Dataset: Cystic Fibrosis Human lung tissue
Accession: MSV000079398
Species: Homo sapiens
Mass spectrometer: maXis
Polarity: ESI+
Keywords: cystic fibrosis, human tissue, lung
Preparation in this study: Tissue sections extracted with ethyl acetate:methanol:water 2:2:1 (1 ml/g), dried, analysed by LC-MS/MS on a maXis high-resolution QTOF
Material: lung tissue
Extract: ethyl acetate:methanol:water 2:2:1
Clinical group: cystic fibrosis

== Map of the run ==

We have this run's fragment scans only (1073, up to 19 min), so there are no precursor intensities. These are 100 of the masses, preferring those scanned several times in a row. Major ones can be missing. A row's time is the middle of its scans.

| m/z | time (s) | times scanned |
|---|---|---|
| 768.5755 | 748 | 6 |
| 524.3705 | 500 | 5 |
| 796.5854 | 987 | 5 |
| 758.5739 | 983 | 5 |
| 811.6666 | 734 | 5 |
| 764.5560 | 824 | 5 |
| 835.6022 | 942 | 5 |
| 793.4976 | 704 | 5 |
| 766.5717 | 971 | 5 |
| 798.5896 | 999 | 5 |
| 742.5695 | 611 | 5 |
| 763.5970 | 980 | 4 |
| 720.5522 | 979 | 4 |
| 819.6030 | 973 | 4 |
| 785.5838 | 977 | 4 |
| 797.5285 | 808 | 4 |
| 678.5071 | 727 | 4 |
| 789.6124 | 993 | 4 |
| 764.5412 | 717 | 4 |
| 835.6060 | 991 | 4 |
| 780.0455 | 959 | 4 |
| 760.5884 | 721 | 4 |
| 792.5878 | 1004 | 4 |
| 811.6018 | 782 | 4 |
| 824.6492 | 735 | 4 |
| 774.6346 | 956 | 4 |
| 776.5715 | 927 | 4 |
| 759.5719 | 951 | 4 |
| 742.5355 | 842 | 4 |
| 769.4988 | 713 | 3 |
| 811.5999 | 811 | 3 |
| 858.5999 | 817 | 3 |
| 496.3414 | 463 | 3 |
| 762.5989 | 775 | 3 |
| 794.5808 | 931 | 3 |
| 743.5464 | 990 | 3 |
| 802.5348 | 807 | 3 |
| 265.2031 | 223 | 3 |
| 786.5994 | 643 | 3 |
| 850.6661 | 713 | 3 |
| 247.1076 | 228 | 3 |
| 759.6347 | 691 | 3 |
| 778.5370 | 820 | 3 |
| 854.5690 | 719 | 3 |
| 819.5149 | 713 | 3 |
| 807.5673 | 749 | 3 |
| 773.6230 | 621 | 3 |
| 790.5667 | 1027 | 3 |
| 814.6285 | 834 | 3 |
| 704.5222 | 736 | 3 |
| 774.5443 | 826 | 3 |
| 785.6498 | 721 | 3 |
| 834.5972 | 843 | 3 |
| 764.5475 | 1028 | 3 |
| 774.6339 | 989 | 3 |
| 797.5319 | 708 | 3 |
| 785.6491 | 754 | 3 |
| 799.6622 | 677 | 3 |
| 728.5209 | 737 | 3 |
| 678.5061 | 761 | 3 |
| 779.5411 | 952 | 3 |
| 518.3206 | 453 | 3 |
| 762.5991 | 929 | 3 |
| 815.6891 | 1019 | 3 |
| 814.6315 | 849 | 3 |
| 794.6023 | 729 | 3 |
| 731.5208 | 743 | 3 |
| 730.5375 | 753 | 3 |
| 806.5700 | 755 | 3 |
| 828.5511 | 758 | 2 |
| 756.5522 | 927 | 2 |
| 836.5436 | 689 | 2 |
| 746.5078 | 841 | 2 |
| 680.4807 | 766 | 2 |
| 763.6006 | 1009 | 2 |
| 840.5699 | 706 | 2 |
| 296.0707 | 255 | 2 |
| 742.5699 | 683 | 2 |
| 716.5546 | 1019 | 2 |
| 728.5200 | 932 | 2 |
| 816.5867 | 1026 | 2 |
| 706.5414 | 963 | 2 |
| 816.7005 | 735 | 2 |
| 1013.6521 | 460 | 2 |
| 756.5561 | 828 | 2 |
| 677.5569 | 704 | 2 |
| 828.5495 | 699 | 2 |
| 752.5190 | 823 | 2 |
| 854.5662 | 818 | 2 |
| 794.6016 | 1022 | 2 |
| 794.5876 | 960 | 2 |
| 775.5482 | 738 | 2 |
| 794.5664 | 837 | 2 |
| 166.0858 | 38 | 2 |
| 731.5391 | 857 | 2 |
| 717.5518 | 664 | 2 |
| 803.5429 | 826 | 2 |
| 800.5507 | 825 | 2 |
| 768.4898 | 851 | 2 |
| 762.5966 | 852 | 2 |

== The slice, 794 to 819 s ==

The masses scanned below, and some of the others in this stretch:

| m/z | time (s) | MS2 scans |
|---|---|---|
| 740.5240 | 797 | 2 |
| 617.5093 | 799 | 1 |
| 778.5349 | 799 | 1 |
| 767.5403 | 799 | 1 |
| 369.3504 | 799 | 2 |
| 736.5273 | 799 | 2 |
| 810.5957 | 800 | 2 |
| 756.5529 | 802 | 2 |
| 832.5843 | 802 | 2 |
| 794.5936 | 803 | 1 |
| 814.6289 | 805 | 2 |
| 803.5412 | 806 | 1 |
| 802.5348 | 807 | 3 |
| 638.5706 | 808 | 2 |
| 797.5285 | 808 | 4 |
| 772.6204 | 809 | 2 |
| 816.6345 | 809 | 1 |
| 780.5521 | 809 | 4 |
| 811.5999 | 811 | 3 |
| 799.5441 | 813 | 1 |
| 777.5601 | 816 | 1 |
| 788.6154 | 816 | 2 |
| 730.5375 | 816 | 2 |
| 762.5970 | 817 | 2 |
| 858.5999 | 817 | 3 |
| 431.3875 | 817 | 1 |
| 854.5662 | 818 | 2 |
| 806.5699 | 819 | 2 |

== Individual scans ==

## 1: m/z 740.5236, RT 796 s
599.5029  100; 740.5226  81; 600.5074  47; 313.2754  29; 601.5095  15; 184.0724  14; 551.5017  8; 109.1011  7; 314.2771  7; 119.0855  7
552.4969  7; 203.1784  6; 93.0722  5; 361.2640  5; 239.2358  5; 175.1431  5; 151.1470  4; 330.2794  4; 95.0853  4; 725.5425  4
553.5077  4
Composition C41H75NO8P+; not identified further. Estimated probability 1.00. Class: Glycerophospholipids.
Fragment ions: 95.0853 C7H11+; 109.1011 C8H13+; 119.0855 C9H11+; 151.1470 C11H19+; 203.1784 C15H23+; 239.2358 C16H31O+; 313.2754 C19H37O3+; 330.2794 C22H36NO+; 551.5017 C35H67O4+; 552.4969 C34H66NO4+; 599.5029 C39H67O4+; 740.5226 C41H75NO8P+ (precursor)

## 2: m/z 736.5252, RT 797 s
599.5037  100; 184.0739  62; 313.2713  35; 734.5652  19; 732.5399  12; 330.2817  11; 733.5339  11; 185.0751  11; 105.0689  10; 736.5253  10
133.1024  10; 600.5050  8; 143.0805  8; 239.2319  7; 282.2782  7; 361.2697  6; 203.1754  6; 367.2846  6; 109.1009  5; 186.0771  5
Level 3: PC O-34:6 | C42H74NO7P | [M+H]+.
Fragment ions: 105.0689 C8H9+; 109.1009 C8H13+; 133.1024 C10H13+; 282.2782 C18H36NO+; 313.2713 C19H37O3+; 330.2817 C22H36NO+; 367.2846 C22H39O4+; 599.5037 C39H67O4+; 736.5253 C42H75NO7P+ (precursor)

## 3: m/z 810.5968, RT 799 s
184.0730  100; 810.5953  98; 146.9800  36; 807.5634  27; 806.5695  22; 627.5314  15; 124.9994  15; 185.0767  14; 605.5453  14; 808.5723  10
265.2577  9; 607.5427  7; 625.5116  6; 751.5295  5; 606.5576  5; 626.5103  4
Likely formula C46H84NO8P ([M+H]+, ion C46H85NO8P+). Estimated probability 0.93. Class: Glycerophospholipids.
Fragment ions: 625.5116 C34H74O7P+; 751.5295 C43H76O8P+ loss of C3H9N; 810.5953 C46H85NO8P+ (precursor)

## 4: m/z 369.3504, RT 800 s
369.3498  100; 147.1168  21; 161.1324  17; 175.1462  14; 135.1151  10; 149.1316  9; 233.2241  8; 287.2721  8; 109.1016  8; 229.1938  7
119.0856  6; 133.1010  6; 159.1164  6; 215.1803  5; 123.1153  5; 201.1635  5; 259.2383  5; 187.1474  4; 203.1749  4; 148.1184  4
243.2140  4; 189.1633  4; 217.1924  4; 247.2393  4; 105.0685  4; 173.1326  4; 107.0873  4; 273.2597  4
Composition C27H45+; not identified further. Estimated probability 1.00. Class: Steroids and steroid derivatives.
Ranked candidates: 0.07 5-beta-cholestan-3-beta,6-beta-diol, CC(C)CCCC(C)C1CCC2C3CC(O)C4CC(O)CCC4(C)C3CCC12C as [M+H-2H2O]+; 0.03 Cholesterol, CC(C)CCCC(C)C1CCC2C3CC=C4CC(O)CCC4(C)C3CCC12C as [M+H-H2O]+; 0.90 something else
Fragment ions: 105.0685 C8H9+; 109.1016 C8H13+; 119.0856 C9H11+; 123.1153 C9H15+; 133.1010 C10H13+; 147.1168 C11H15+; 149.1316 C11H17+; 159.1164 C12H15+; 161.1324 C12H17+; 173.1326 C13H17+; 187.1474 C14H19+; 189.1633 C14H21+; 201.1635 C15H21+; 215.1803 C16H23+; 229.1938 C17H25+; 233.2241 C17H29+; 273.2597 C20H33+ loss of C7H12; 287.2721 C21H35+ loss of C6H10; 369.3498 C27H45+ (precursor)

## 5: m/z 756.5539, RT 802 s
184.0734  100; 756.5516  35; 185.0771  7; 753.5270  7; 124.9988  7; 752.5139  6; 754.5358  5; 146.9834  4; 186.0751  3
Likely formula C42H78NO8P ([M+H]+, ion C42H79NO8P+). Estimated probability 0.96. Class: Glycerophospholipids.

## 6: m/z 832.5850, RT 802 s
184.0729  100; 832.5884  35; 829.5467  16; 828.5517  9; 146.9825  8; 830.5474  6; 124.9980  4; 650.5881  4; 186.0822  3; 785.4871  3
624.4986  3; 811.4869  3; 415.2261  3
Composition C46H84NNaO8P+; not identified further. Estimated probability 0.95. Class: Glycerophospholipids. Another ion of the same compound would help confirm this.

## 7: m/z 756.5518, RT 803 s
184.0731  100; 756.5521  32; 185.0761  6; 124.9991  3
Likely formula C42H78NO8P ([M+H]+, ion C42H79NO8P+). Estimated probability 0.97. Class: Glycerophospholipids.

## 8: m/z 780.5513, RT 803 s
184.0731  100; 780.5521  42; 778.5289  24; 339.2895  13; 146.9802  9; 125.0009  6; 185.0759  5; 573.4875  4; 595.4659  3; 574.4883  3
Likely formula C44H78NO8P ([M+H]+, ion C44H79NO8P+). Estimated probability 0.96. Class: Glycerophospholipids.
Fragment ions: 339.2895 C21H39O3+; 780.5521 C44H79NO8P+ (precursor)

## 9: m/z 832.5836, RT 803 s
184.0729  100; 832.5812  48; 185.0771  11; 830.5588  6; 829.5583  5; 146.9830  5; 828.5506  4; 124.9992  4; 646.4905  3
Composition C46H84NNaO8P+; not identified further. Estimated probability 0.96. Class: Glycerophospholipids. Another ion of the same compound would help confirm this.

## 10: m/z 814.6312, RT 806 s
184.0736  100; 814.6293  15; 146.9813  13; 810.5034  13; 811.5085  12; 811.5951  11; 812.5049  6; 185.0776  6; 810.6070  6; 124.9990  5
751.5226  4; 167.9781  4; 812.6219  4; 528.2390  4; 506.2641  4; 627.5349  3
Likely formula C46H88NO8P ([M+H]+, ion C46H89NO8P+). Estimated probability 1.00. Class: Glycerophospholipids.

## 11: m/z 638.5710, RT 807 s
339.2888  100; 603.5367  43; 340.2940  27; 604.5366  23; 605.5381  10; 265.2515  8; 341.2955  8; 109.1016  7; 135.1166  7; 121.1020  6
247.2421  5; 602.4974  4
DG 18:1_18:1, C39H72O5, [M+NH4]+; diacylglycerol by its class-specific fragments. Chain lengths come from the fragments; sn-positions and double-bond positions are open.
Fragment ions: 109.1016 C8H13+; 121.1020 C9H13+; 135.1166 C10H15+; 247.2421 C18H31+; 265.2515 C18H33O+; 339.2888 C21H39O3+; 603.5367 C39H71O4+ loss of H2O + NH3

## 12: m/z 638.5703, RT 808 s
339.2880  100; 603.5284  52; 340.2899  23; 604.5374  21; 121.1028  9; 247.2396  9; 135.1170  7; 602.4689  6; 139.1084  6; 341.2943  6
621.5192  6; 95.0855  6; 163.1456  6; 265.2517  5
Composition C39H76NO5+; not identified further. Estimated probability 1.00. Class: Glycerolipids.
Fragment ions: 95.0855 C7H11+; 121.1028 C9H13+; 135.1170 C10H15+; 247.2396 C18H31+; 265.2517 C18H33O+; 339.2880 C21H39O3+

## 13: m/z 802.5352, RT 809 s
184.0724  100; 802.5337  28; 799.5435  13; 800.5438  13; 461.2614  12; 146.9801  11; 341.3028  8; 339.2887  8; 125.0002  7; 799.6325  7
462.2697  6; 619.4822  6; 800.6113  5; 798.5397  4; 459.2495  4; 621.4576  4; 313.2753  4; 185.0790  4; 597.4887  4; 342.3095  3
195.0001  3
Likely the lipid PC 38:8 (C46H76NO8P, [M+H]+). A better scan would help confirm this. Estimated probability 0.73.
Fragment ions: 339.2887 C21H39O3+; 341.3028 C21H41O3+; 459.2495 C23H40O7P+; 802.5337 C46H77NO8P+ (precursor)

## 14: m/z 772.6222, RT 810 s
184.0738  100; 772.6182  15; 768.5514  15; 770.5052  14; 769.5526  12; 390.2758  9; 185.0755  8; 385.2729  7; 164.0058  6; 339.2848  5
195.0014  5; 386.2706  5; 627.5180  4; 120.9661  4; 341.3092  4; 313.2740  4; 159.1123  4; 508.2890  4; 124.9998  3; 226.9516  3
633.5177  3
Level 3: PC O-36:2 | C44H86NO7P | [M+H]+.
Fragment ions: 313.2740 C19H37O3+; 772.6182 C44H87NO7P+ (precursor)

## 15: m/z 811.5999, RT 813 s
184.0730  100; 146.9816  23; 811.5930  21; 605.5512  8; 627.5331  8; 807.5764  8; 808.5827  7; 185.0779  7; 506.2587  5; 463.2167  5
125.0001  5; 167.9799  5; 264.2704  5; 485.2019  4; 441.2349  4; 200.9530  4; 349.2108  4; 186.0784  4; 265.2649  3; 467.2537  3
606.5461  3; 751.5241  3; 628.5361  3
Likely the lipid PC 38:4 (C46H84NO8P, [M+H]+). The selected precursor is its M+1 isotope peak. Estimated probability 0.82.

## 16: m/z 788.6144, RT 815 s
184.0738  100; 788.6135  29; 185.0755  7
Level 3: PC 36:1 | C44H86NO8P | [M+H]+.

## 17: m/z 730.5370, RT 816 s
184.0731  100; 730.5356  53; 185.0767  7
Composition C40H77NO8P+; not identified further. Estimated probability 1.00. Class: Glycerophospholipids.

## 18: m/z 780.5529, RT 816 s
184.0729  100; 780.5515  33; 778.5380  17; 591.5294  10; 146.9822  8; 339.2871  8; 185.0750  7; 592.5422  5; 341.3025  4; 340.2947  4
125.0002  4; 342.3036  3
Likely formula C44H78NO8P ([M+H]+, ion C44H79NO8P+). Estimated probability 0.94. Class: Glycerophospholipids.
Fragment ions: 339.2871 C21H39O3+; 341.3025 C21H41O3+; 780.5515 C44H79NO8P+ (precursor)

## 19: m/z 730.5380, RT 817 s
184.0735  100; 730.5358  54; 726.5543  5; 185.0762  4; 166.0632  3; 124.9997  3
Lipid: PC 32:2 (C40H76NO8P, [M+H]+). Sum composition; the individual chains are not resolved.

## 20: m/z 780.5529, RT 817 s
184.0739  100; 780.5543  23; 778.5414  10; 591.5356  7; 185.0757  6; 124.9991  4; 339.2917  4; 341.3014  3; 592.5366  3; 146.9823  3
Likely formula C44H78NO8P ([M+H]+, ion C44H79NO8P+). Estimated probability 0.96. Class: Glycerophospholipids.
Fragment ions: 339.2917 C21H39O3+; 591.5356 C38H71O4+; 780.5543 C44H79NO8P+ (precursor)

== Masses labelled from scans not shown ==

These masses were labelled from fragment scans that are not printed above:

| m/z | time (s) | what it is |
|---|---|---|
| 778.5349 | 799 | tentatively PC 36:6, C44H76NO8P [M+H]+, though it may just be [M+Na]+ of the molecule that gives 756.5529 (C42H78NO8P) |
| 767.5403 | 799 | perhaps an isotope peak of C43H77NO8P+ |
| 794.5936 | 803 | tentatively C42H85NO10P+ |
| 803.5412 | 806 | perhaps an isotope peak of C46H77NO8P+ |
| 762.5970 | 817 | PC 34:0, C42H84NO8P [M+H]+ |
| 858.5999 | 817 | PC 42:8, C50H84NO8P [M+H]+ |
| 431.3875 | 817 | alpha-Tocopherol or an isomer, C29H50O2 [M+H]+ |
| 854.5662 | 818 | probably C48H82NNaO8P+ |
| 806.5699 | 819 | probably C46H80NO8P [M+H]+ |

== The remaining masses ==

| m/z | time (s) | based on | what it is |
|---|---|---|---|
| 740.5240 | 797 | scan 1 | C41H75NO8P+ |
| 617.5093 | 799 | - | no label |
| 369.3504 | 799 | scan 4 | C27H45+ |
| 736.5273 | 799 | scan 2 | PC O-34:6, C42H74NO7P [M+H]+ |
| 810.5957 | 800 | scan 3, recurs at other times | probably C46H84NO8P [M+H]+ (perhaps background, or a peak's tail) |
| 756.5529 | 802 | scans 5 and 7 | probably C42H78NO8P [M+H]+ |
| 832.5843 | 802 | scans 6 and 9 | probably C46H84NNaO8P+ |
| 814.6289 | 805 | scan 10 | probably C46H88NO8P [M+H]+ |
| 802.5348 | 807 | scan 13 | likely PC 38:8, C46H76NO8P [M+H]+ |
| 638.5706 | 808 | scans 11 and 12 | DG 18:1_18:1, C39H72O5 [M+NH4]+ |
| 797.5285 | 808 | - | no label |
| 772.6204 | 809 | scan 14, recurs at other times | PC O-36:2, C44H86NO7P [M+H]+ (perhaps background, or a peak's tail) |
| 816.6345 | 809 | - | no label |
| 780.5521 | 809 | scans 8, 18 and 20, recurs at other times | probably C44H78NO8P [M+H]+ (perhaps background, or a peak's tail) |
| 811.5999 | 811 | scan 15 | perhaps an isotope peak of C46H85NO8P+ |
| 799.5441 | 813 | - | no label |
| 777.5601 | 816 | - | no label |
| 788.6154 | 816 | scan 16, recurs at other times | PC 36:1, C44H86NO8P [M+H]+ (perhaps background, or a peak's tail) |
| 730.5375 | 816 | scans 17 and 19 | PC 32:2, C40H76NO8P [M+H]+ |